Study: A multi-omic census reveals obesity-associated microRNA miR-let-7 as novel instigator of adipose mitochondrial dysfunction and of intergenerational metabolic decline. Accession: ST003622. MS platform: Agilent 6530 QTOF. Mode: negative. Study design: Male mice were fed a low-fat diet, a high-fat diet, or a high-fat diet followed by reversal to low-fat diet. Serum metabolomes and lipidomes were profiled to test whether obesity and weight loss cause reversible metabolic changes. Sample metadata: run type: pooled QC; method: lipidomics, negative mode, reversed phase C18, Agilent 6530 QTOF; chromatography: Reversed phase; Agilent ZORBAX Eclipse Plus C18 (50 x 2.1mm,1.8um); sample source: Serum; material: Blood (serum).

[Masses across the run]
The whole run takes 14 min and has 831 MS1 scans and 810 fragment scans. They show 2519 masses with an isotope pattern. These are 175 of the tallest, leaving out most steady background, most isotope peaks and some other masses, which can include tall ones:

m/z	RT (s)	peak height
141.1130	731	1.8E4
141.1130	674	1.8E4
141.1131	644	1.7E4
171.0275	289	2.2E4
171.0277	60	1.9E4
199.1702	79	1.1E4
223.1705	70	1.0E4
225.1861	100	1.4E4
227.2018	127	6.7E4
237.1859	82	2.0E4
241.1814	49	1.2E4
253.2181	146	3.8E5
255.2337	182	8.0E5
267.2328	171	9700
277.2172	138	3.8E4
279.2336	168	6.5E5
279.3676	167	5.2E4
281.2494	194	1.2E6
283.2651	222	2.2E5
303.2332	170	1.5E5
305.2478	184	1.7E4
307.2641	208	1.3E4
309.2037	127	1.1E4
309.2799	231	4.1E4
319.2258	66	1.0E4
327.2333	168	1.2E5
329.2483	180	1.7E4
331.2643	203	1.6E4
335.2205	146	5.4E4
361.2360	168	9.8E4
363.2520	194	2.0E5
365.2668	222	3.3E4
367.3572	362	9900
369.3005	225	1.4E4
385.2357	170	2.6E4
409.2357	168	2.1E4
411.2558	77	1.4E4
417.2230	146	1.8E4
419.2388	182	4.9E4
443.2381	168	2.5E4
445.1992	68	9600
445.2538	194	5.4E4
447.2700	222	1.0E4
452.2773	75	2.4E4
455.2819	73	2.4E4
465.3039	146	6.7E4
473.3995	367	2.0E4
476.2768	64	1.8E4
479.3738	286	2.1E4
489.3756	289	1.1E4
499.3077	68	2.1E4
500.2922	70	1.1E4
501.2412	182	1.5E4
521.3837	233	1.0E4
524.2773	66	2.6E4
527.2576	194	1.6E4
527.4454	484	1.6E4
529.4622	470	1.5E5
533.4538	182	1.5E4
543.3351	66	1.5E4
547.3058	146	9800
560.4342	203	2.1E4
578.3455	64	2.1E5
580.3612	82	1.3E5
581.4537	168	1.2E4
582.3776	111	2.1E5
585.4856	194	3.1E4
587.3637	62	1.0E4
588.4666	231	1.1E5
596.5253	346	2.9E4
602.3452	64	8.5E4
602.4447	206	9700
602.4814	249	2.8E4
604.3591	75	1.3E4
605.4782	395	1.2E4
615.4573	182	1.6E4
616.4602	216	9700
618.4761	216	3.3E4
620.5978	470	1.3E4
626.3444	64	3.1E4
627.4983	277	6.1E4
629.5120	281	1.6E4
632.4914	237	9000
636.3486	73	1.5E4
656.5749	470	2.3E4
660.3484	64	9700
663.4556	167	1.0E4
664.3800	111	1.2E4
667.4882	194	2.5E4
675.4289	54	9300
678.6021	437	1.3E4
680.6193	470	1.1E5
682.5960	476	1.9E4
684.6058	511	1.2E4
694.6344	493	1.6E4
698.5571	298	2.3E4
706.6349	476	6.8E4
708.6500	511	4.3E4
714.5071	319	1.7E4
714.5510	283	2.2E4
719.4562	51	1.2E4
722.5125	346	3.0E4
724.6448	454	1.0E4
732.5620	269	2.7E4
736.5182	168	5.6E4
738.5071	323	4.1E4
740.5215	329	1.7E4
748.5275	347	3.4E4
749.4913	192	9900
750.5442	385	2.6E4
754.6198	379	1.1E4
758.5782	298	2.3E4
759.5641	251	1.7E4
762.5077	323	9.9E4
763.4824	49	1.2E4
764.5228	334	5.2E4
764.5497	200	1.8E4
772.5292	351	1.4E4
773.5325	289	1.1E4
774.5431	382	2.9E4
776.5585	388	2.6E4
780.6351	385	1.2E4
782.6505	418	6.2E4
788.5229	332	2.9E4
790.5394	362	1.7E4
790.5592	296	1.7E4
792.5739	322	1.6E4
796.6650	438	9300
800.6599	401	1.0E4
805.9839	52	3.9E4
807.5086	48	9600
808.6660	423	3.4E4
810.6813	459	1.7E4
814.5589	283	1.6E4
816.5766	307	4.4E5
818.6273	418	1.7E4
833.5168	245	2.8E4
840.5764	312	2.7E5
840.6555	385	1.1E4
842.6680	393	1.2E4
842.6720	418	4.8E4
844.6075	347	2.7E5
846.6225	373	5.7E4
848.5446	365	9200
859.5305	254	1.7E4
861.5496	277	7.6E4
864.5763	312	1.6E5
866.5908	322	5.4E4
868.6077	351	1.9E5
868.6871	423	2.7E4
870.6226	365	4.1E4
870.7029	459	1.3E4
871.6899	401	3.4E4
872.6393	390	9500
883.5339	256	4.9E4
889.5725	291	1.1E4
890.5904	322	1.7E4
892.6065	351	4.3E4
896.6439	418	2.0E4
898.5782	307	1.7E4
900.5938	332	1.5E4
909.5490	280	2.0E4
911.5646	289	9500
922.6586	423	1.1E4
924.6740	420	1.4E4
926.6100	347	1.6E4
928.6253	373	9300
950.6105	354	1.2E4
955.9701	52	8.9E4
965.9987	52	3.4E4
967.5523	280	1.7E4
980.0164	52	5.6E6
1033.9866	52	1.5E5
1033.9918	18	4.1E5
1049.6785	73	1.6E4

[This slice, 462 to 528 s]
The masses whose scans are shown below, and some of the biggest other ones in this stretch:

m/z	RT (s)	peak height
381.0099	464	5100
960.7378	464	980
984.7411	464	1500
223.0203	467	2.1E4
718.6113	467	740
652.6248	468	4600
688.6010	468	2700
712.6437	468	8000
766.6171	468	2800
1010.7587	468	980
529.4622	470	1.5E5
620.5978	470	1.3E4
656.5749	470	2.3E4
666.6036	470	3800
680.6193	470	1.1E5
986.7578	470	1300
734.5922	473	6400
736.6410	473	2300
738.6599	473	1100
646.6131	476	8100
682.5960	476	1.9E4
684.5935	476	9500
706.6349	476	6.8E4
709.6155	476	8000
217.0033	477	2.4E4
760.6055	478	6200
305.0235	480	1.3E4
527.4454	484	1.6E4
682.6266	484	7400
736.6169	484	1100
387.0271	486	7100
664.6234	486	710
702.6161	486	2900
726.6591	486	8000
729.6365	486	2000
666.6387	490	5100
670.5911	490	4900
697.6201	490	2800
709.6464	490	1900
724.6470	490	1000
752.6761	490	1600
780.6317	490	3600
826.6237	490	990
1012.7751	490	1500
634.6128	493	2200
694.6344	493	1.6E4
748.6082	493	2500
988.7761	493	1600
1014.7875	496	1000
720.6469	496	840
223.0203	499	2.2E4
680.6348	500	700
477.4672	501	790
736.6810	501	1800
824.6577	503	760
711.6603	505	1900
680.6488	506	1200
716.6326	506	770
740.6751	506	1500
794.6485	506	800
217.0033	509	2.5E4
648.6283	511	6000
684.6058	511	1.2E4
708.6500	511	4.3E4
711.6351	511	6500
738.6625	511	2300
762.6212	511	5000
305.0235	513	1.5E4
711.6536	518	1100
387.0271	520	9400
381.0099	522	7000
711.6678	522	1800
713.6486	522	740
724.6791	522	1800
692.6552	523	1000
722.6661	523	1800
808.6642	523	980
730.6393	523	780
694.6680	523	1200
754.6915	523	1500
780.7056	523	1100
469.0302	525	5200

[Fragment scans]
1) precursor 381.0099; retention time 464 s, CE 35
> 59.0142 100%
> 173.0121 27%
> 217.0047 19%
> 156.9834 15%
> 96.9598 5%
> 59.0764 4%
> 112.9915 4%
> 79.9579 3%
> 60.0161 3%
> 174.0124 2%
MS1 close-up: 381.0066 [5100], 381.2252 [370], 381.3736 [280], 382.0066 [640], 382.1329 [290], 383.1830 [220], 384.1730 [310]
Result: Fragments with one fitting formula: 59.0142 C2H3O2-. Ranked ion formulas (unconfirmed): C10H14N4O6PS2-, score 0.25. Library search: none.

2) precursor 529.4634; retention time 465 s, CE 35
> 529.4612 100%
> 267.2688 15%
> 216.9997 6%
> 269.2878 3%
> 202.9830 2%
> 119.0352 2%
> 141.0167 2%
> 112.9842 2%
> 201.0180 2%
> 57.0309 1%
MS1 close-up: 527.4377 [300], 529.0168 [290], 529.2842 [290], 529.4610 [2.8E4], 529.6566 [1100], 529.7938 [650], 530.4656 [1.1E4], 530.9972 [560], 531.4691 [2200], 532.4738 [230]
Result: Ion formula probably C35H61O3-.

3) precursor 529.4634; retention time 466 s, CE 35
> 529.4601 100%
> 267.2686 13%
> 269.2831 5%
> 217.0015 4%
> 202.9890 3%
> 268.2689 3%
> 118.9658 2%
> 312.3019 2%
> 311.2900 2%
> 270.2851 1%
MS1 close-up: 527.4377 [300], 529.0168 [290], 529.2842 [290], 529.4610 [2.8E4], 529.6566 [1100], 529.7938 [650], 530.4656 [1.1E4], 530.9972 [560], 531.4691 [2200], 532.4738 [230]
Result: Ion formula probably C35H61O3-.

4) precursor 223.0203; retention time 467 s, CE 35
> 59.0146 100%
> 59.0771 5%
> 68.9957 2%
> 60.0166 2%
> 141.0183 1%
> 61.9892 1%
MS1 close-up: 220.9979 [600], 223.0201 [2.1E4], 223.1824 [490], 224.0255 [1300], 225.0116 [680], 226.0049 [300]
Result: Ranked ion formulas (unconfirmed): C7H12O4PS-, score 0.27. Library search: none.

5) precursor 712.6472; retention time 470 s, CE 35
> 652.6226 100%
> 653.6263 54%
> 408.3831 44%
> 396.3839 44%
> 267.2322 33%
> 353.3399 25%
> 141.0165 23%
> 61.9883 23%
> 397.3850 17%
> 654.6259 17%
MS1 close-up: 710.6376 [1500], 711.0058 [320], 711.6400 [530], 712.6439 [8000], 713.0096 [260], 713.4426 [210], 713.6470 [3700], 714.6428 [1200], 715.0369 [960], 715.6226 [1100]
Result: Composition C43H86NO6-; not identified further. (p = 1.00). Likely class: Sphingolipids.
Fragment ions:
267.2322 C17H31O2-
396.3839 C25H50NO2-
408.3831 C26H50NO2-
652.6226 C41H82NO4- (C2H4O2 lost)

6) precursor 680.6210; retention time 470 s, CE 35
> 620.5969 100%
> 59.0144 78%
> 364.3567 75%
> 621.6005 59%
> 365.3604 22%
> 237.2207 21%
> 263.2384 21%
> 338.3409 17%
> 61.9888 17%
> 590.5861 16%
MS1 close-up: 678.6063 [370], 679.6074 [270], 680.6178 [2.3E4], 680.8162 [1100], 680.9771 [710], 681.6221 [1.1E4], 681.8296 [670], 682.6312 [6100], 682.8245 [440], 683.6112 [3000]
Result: Composition C42H82NO5-; not identified further. (p = 1.00). Likely class: Sphingolipids.
Fragment ions:
59.0144 C2H3O2-
263.2384 C18H31O-
364.3567 C24H46NO-
590.5861 C39H76NO2- (C3H6O3 lost)
620.5969 C40H78NO3- (C2H4O2 lost)

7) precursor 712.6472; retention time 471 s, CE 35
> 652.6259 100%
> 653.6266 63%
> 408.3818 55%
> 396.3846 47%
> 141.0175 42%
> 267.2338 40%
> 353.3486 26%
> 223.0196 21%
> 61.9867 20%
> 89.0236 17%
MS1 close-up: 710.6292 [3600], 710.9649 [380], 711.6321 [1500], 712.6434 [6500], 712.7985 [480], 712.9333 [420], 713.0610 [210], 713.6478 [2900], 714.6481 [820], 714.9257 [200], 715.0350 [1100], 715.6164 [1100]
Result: Composition C43H86NO6-; not identified further.

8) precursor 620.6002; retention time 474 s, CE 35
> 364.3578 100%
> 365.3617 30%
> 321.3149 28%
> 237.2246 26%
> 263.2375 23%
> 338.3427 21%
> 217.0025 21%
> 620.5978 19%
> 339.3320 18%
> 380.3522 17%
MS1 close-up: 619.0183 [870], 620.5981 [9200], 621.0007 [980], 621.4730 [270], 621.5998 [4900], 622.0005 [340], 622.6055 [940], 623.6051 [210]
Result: Appears at about the same time as scan 6, and the two masses fit one molecule, C40H79NO3, as [M+CH3COO]- there and [M-H]- here. Lipid Cer 40:1;O2 (C40H79NO3, [M-H]-), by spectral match. Belongs to ceramide.
Fragment ions:
263.2375 C18H31O-
321.3149 C22H41O-
338.3427 C22H44NO-
364.3578 C24H46NO-
380.3522 C24H46NO2-
620.5978 C40H78NO3- precursor

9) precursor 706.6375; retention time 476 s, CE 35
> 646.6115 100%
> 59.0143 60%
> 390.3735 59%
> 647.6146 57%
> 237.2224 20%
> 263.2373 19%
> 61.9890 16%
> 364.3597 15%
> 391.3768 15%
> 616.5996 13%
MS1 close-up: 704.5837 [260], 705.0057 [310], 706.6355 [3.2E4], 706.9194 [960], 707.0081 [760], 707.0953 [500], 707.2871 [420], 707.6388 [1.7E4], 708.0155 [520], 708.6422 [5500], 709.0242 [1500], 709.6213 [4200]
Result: Composition C44H84NO5-; not identified further. (p = 0.99). Likely class: Sphingolipids.
Fragment ions:
59.0143 C2H3O2-
237.2224 C16H29O-
263.2373 C18H31O-
364.3597 C24H46NO-
390.3735 C26H48NO-
646.6115 C42H80NO3- (C2H4O2 lost)

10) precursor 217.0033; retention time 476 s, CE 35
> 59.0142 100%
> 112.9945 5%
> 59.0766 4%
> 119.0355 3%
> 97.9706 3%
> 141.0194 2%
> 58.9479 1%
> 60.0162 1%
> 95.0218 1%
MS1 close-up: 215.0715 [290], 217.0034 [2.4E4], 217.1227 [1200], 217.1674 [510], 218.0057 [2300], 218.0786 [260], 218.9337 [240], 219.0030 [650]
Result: Fragments with one fitting formula: 59.0142 C2H3O2-. Ranked ion formulas (unconfirmed): C4H11O6P2-, score 0.55; C5H5N4O4S-, score 0.45. Top candidate: [M-H]- of C4H12O6P2. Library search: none.

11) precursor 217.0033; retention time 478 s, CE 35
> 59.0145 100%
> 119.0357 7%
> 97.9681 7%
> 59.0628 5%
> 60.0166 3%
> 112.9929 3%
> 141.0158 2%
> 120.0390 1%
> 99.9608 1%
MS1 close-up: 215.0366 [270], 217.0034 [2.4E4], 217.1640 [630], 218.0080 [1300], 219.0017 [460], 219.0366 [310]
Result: Fragments with one fitting formula: 59.0145 C2H3O2-. Ranked ion formulas (unconfirmed): C4H11O6P2-, score 0.66; C5H5N4O4S-, score 0.20. Top candidate: [M-H]- of C4H12O6P2. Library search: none.

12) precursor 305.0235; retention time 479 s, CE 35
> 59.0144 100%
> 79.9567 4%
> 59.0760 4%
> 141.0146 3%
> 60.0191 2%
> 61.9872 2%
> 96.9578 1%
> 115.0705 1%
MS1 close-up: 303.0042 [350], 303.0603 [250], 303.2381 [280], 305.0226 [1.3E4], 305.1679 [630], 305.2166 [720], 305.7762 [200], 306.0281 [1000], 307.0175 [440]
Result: Likely salt cluster ion: C8H12O8Na3-. (p = 0.97)

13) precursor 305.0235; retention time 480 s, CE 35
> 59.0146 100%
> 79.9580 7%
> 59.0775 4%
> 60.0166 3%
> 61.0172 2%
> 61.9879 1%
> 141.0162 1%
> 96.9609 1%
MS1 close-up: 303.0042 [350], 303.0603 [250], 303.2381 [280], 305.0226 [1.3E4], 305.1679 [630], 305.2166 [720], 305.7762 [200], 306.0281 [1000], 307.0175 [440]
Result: Likely salt cluster ion: C8H12O8Na3-. (p = 0.97)

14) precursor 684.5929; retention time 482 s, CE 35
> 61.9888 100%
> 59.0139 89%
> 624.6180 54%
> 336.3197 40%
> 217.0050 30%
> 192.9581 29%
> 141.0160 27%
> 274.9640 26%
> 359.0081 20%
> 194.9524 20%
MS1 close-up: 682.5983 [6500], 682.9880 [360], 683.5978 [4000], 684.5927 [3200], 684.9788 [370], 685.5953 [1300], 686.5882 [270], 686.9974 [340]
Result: Fragments with one fitting formula: 59.0139 C2H3O2-. No formula scored well. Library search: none.

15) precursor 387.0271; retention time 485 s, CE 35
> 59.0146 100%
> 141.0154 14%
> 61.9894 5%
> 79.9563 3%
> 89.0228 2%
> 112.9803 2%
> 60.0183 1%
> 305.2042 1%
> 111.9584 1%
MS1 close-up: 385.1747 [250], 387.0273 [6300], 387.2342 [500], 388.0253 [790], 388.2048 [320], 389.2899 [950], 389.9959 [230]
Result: Likely salt cluster ion: C10H15O10Na4-. (p = 0.80)

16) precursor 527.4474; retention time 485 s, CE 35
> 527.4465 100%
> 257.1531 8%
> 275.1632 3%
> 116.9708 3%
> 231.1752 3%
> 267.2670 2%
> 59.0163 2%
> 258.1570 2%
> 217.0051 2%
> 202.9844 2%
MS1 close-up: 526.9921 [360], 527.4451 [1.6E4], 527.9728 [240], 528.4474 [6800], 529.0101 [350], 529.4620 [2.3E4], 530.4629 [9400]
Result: Ion formula probably C35H59O3-. This spectrum alone may not be enough to confirm it.

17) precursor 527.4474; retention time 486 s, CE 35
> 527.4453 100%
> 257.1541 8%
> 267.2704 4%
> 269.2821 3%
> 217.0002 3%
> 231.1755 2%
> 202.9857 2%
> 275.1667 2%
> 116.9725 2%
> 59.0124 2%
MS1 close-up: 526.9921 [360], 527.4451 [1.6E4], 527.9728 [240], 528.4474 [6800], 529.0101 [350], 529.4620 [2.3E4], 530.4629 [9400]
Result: Composition C35H59O3-; not identified further.

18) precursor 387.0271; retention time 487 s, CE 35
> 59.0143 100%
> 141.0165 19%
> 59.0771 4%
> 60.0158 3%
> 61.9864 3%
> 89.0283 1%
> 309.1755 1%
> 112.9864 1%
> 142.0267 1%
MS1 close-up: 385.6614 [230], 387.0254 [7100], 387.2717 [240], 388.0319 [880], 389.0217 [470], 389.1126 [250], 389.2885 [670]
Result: Likely salt cluster ion: C10H15O10Na4-. (p = 0.80)

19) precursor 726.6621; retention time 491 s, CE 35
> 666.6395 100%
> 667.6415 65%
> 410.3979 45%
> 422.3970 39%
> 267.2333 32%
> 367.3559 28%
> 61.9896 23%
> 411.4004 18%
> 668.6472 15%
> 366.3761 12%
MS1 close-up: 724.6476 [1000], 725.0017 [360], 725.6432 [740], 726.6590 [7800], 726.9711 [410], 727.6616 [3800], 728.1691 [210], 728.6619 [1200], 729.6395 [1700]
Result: Ion formula probably C44H88NO6-. This ion alone may not settle the call.

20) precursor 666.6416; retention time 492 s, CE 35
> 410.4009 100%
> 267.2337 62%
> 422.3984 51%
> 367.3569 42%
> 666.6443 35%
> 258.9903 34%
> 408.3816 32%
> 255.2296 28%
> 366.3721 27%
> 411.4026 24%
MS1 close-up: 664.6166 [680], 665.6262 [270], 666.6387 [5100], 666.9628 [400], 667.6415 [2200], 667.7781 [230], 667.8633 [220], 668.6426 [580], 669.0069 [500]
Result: Elutes with scan 19, and together they fit one molecule, C42H85NO4, as [M+CH3COO]- there and [M-H]- here. Tentatively the lipid Cer 42:0;O3 (C42H85NO4, [M-H]-). A better scan would help confirm this. (p = 0.61).
Fragment ions:
267.2337 C17H31O2-
367.3569 C24H47O2-
410.4009 C26H52NO2-
422.3984 C27H52NO2-
666.6443 C42H84NO4- precursor

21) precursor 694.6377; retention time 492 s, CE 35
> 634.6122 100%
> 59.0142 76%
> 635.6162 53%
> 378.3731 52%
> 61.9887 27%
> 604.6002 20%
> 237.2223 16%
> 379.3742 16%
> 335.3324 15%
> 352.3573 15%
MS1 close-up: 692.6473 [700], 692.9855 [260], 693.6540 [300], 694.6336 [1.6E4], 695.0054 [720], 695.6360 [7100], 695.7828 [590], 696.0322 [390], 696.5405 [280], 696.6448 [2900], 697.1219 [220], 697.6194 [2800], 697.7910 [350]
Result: Composition C43H84NO5-; not identified further. (p = 1.00). Likely class: Sphingolipids.
Fragment ions:
59.0142 C2H3O2-
237.2223 C16H29O-
335.3324 C23H43O-
352.3573 C23H46NO-
378.3731 C25H48NO-
634.6122 C41H80NO3- (C2H4O2 lost)

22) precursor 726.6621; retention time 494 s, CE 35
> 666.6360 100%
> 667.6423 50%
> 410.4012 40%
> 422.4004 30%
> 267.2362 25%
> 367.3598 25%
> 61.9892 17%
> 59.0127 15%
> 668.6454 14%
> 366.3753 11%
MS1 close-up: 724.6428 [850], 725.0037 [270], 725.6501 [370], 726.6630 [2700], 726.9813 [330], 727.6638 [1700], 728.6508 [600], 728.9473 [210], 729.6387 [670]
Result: Comes out with scan 20, and together they fit one molecule, C42H85NO4, as [M-H]- there and [M+CH3COO]- here. The ion is then C44H88NO6-.

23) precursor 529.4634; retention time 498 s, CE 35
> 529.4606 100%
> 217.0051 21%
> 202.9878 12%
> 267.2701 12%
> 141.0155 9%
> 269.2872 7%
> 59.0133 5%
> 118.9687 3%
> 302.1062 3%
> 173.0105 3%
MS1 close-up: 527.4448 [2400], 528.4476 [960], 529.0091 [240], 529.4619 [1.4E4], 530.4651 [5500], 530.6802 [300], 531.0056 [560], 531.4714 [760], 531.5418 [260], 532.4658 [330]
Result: Ion formula probably C35H61O3-.

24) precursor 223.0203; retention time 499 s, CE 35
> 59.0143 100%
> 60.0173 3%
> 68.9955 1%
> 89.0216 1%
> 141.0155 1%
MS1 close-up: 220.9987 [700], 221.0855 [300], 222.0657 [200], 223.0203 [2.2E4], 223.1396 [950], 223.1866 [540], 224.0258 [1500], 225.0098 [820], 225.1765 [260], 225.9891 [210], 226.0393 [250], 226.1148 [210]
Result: Ranked ion formulas (unconfirmed): C5H7N2O8-, score 0.44; C7H12O4PS-, score 0.28. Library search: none.

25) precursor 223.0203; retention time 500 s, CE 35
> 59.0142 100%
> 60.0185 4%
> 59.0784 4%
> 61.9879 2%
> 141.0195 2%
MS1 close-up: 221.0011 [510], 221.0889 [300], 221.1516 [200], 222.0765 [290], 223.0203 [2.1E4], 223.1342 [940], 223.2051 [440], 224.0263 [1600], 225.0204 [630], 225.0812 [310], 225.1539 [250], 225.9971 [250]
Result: Ranked ion formulas (unconfirmed): C5H7N2O8-, score 0.40; C7H12O4PS-, score 0.26. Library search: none.

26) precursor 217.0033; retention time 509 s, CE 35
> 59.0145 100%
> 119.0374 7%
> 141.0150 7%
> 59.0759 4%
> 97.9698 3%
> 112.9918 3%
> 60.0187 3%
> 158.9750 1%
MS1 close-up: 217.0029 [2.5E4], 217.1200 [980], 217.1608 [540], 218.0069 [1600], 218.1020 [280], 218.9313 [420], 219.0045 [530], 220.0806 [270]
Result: Fragments with one fitting formula: 59.0145 C2H3O2-. Ranked ion formulas (unconfirmed): C5H5N4O4S-, score 0.42; C4H11O6P2-, score 0.35. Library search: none.

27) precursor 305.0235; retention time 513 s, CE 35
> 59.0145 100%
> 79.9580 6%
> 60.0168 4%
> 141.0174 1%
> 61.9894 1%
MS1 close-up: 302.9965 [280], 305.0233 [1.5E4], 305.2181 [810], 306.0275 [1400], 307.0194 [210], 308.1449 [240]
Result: Likely salt cluster ion: C8H12O8Na3-. (p = 0.97)

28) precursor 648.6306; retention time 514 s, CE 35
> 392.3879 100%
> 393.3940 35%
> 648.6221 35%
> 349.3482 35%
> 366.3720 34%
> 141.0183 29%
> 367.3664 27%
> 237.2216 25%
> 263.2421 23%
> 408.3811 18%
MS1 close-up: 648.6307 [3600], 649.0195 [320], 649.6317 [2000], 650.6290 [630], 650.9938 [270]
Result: No formula scored well. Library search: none.

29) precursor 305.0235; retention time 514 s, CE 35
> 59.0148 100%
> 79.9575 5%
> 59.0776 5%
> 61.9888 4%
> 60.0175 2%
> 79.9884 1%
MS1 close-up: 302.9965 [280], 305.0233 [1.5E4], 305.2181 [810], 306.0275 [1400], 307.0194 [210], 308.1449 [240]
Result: Likely salt cluster ion: C8H12O8Na3-. (p = 0.97)

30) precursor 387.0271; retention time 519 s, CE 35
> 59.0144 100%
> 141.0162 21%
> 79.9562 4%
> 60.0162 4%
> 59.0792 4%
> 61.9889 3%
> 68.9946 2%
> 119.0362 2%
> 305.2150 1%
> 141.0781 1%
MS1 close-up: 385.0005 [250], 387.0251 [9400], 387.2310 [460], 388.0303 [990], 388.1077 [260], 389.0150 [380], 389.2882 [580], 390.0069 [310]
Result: Likely salt cluster ion: C10H15O10Na4-. (p = 0.80)

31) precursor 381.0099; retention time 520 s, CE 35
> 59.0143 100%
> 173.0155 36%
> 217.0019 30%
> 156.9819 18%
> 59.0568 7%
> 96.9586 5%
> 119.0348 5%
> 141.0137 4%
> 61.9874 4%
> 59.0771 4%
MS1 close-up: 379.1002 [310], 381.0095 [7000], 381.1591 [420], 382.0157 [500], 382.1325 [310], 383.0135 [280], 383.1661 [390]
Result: Fragments with one fitting formula: 59.0143 C2H3O2-. Ranked ion formulas (unconfirmed): C10H14N4O6PS2-, score 0.24. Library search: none.

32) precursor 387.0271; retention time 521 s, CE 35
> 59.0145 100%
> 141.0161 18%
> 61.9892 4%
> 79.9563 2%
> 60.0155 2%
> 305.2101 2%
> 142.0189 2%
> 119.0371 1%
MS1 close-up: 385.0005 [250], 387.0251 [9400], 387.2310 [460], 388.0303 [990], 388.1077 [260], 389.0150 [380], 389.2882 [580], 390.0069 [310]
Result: Likely salt cluster ion: C10H15O10Na4-. (p = 0.80)

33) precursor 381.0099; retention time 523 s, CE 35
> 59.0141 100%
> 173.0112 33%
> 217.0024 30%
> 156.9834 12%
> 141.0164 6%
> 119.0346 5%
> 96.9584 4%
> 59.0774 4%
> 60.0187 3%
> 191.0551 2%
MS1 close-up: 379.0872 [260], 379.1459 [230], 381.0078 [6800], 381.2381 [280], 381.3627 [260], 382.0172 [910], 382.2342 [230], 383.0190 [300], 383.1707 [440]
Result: Fragments with one fitting formula: 59.0141 C2H3O2-. Ranked ion formulas (unconfirmed): C10H14N4O6PS2-, score 0.26. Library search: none.

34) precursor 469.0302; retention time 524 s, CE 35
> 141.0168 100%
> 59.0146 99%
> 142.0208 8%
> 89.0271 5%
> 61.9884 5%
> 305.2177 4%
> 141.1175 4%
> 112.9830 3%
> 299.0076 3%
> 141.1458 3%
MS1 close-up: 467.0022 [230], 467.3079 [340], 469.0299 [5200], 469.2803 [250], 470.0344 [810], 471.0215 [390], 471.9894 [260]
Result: Likely salt cluster ion: C12H18O12Na5-. (p = 0.61)

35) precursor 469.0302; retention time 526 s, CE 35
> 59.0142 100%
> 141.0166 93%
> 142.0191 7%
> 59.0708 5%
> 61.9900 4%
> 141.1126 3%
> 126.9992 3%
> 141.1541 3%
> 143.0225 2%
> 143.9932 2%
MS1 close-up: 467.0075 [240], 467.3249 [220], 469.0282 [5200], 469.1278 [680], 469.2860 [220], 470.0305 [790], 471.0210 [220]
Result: Likely salt cluster ion: C12H18O12Na5-. (p = 0.61)

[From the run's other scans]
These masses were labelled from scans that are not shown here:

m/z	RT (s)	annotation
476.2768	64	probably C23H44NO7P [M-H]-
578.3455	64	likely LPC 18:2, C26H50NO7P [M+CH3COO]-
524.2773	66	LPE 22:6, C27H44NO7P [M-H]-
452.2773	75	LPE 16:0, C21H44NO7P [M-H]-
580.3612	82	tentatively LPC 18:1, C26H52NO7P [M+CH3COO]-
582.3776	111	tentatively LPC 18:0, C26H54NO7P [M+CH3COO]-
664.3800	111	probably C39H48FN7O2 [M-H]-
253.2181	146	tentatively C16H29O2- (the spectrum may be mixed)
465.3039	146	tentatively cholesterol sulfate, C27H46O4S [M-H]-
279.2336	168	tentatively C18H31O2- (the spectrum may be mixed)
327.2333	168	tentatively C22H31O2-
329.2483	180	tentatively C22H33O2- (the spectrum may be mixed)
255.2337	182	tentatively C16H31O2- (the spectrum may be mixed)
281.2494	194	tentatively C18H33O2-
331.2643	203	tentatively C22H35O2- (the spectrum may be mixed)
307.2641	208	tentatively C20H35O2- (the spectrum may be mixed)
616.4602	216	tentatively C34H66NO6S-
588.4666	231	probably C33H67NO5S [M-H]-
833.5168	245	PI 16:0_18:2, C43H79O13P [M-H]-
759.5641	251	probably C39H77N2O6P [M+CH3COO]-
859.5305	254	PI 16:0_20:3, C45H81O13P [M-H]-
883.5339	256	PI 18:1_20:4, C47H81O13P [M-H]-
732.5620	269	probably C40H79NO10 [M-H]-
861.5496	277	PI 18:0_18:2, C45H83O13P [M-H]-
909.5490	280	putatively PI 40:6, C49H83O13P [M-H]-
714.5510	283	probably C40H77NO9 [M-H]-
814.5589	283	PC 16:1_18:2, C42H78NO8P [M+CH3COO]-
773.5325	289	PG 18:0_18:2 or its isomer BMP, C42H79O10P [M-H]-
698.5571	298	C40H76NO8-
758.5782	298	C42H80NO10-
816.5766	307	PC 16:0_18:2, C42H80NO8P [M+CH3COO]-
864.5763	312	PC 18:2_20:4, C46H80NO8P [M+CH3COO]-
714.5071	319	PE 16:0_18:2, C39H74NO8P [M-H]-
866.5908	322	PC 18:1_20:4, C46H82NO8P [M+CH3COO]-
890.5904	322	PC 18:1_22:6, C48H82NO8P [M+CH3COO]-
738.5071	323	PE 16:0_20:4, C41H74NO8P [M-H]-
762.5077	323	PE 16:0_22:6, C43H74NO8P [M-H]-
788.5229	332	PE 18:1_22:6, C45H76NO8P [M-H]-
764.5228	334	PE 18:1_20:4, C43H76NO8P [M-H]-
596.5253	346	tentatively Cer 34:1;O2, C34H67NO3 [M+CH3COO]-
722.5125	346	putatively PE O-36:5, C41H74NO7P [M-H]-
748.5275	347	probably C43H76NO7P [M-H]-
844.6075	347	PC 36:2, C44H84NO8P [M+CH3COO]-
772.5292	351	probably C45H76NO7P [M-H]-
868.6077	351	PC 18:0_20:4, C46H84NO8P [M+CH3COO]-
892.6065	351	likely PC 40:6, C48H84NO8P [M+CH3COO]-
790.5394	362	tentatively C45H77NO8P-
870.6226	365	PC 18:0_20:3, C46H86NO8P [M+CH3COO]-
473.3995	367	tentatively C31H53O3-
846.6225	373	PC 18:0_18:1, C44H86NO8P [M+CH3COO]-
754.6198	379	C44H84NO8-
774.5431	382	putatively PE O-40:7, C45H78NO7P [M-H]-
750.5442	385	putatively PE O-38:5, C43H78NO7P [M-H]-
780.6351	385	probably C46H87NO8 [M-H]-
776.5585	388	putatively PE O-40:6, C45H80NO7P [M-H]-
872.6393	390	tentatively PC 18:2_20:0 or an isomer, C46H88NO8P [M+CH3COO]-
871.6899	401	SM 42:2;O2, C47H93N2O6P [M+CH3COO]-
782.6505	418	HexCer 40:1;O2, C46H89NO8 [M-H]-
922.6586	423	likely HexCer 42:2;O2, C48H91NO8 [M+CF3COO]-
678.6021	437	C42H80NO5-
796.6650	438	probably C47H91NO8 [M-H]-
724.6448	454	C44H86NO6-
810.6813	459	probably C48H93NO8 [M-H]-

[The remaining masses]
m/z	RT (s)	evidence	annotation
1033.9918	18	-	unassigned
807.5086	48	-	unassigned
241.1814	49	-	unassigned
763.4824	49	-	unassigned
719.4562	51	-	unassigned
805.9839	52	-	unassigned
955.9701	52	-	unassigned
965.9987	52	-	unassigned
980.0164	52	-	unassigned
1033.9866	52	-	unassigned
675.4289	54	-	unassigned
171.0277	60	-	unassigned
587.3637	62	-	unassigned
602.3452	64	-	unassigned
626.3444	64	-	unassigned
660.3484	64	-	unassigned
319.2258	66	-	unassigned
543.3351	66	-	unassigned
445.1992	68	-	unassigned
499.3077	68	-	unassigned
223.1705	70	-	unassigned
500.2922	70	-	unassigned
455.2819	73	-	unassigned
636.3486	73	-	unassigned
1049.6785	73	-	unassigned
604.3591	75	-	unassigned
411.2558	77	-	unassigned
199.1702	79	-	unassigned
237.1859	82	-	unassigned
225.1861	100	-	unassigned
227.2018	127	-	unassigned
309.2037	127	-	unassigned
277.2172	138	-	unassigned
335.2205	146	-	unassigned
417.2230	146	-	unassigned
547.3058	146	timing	probably [M-H+CH3COONa]- of the molecule that gives 465.3039 (tentatively cholesterol sulfate)
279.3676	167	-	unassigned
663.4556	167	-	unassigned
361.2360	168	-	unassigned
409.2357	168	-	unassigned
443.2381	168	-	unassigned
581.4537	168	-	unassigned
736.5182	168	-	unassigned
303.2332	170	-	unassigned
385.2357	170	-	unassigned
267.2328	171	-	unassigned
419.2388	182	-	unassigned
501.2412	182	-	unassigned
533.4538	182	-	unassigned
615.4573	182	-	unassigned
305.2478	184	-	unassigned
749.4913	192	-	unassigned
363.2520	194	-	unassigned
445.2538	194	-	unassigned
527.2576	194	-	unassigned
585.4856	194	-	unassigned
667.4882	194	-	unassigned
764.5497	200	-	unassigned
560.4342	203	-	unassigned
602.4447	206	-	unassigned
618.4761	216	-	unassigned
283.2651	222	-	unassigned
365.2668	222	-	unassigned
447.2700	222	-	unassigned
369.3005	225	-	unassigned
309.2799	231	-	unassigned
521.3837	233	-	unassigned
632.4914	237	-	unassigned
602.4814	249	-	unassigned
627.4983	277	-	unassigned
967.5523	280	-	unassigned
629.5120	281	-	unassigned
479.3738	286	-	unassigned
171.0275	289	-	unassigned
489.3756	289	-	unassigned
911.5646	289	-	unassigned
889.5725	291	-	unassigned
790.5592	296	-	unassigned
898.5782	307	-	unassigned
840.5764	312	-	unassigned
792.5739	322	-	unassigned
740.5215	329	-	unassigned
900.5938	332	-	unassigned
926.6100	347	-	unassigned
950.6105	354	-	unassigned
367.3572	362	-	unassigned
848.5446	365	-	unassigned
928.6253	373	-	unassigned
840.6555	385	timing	probably [M+CH3COO]- of the molecule that gives 780.6351 (C46H87NO8)
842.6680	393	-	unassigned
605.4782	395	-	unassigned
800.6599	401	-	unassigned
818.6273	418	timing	probably [M+Cl]- of the molecule that gives 782.6505 (HexCer 40:1;O2)
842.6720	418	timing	probably [M+CH3COO]- of the molecule that gives 782.6505 (HexCer 40:1;O2)
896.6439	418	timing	probably [M+CF3COO]- of the molecule that gives 782.6505 (HexCer 40:1;O2)
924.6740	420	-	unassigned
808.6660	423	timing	probably [M-H]- of the molecule that gives 922.6586 (likely HexCer 42:2;O2)
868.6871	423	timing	probably [M+CH3COO]- of the molecule that gives 922.6586 (likely HexCer 42:2;O2)
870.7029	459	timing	probably [M+CH3COO]- of the molecule that gives 810.6813 (C48H93NO8)
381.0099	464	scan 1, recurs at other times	unassigned (perhaps background, or a peak's tail)
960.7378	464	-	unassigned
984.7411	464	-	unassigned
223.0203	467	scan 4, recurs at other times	unassigned (perhaps background, or a peak's tail)
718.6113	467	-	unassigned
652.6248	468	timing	probably [M-H]- of the molecule that gives 712.6437 (C41H83NO4)
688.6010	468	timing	probably [M+Cl]- of the molecule that gives 712.6437 (C41H83NO4)
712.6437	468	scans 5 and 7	C43H86NO6-, which with 652.6248, 688.6010 and 766.6171 fits [M+CH3COO]- of C41H83NO4
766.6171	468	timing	probably [M+CF3COO]- of the molecule that gives 712.6437 (C41H83NO4)
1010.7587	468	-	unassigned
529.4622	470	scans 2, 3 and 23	tentatively C35H61O3-
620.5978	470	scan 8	putatively Cer 40:1;O2, C40H79NO3 [M-H]-
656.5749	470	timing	probably [M+Cl]- of the molecule that gives 620.5978 (putatively Cer 40:1;O2)
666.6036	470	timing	probably [M+HCOO]- of the molecule that gives 620.5978 (putatively Cer 40:1;O2)
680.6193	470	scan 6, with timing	probably [M+CH3COO]- of the molecule that gives 620.5978 (putatively Cer 40:1;O2)
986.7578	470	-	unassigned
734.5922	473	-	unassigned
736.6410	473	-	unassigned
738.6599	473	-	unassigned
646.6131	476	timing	probably [M-H]- of the molecule that gives 706.6349 (C42H81NO3)
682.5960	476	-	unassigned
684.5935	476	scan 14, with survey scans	probably an isotope peak of 682.5960
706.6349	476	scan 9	C44H84NO5-, which with 646.6131 and 760.6055 fits [M+CH3COO]- of C42H81NO3
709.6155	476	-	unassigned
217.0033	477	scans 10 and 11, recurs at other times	unassigned (perhaps background, or a peak's tail)
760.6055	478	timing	probably [M+CF3COO]- of the molecule that gives 706.6349 (C42H81NO3)
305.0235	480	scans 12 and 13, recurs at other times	probably a salt cluster ion (perhaps background, or a peak's tail)
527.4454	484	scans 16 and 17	tentatively C35H59O3-
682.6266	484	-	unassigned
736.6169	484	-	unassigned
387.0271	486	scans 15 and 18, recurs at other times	probably a salt cluster ion (perhaps background, or a peak's tail)
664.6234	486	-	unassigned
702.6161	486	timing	probably [M+Cl]- of the molecule that gives 666.6387 (tentatively Cer 42:0;O3)
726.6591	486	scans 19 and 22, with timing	probably [M+CH3COO]- of the molecule that gives 666.6387 (tentatively Cer 42:0;O3)
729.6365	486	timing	probably [M+NO3]- of the molecule that gives 666.6387 (tentatively Cer 42:0;O3)
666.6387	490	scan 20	tentatively Cer 42:0;O3, C42H85NO4 [M-H]-
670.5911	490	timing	probably [M+Cl]- of the molecule that gives 694.6344 (C41H81NO3)
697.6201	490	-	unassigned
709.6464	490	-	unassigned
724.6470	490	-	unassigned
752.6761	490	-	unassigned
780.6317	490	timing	probably [M+CF3COO]- of the molecule that gives 666.6387 (tentatively Cer 42:0;O3)
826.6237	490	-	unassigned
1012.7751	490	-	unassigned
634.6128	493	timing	probably [M-H]- of the molecule that gives 694.6344 (C41H81NO3)
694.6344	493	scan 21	C43H84NO5-, which with 634.6128, 670.5911 and 748.6082 fits [M+CH3COO]- of C41H81NO3
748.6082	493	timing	probably [M+CF3COO]- of the molecule that gives 694.6344 (C41H81NO3)
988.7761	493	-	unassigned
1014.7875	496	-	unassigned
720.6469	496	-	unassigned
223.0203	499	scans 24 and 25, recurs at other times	unassigned (perhaps background, or a peak's tail)
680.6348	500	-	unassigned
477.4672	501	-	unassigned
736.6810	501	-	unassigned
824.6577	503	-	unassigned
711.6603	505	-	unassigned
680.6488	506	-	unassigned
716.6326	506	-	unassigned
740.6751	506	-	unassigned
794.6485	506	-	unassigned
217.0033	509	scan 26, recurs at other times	unassigned (perhaps background, or a peak's tail)
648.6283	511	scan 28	unassigned
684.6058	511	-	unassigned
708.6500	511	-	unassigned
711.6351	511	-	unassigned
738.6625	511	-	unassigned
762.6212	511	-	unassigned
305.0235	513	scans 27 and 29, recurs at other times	probably a salt cluster ion (perhaps background, or a peak's tail)
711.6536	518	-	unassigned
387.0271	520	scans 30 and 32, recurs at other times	probably a salt cluster ion (perhaps background, or a peak's tail)
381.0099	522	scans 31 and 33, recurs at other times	unassigned (perhaps background, or a peak's tail)
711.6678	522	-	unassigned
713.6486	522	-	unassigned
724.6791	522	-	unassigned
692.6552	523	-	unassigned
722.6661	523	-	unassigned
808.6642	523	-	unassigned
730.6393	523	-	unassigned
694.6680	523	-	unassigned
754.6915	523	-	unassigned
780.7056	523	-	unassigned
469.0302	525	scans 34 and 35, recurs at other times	probably a salt cluster ion (perhaps background, or a peak's tail)
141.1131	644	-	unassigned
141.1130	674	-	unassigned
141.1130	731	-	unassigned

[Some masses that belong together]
- At 146 s, 2 masses probably come from one molecule, tentatively cholesterol sulfate (C27H46O4S): 465.3039 [M-H]- and 547.3058 [M-H+CH3COONa]-.
- At 385 s, 2 masses probably come from one molecule, C46H87NO8: 780.6351 [M-H]- and 840.6555 [M+CH3COO]-.
- At 418 s, 4 masses probably come from one molecule, HexCer 40:1;O2 (C46H89NO8): 782.6505 [M-H]-, 842.6720 [M+CH3COO]-, 818.6273 [M+Cl]- and 896.6439 [M+CF3COO]-.
- At 423 s, 3 masses probably come from one molecule, likely HexCer 42:2;O2 (C48H91NO8): 922.6586 [M+CF3COO]-, 808.6660 [M-H]- and 868.6871 [M+CH3COO]-.
- At 459 s, 2 masses probably come from one molecule, C48H93NO8: 810.6813 [M-H]- and 870.7029 [M+CH3COO]-.
- At 468 s, 4 masses probably come from one molecule, C41H83NO4: 712.6437 [M+CH3COO]-, 652.6248 [M-H]-, 688.6010 [M+Cl]- and 766.6171 [M+CF3COO]-.
- At 470 s, 4 masses probably come from one molecule, putatively Cer 40:1;O2 (C40H79NO3): 620.5978 [M-H]-, 666.6036 [M+HCOO]-, 680.6193 [M+CH3COO]- and 656.5749 [M+Cl]-.
- At 476 s, 3 masses probably come from one molecule, C42H81NO3: 706.6349 [M+CH3COO]-, 646.6131 [M-H]- and 760.6055 [M+CF3COO]-.
- At 490 s, 5 masses probably come from one molecule, tentatively Cer 42:0;O3 (C42H85NO4): 666.6387 [M-H]-, 726.6591 [M+CH3COO]-, 702.6161 [M+Cl]-, 729.6365 [M+NO3]- and 780.6317 [M+CF3COO]-.
- At 493 s, 4 masses probably come from one molecule, C41H81NO3: 694.6344 [M+CH3COO]-, 634.6128 [M-H]-, 670.5911 [M+Cl]- and 748.6082 [M+CF3COO]-.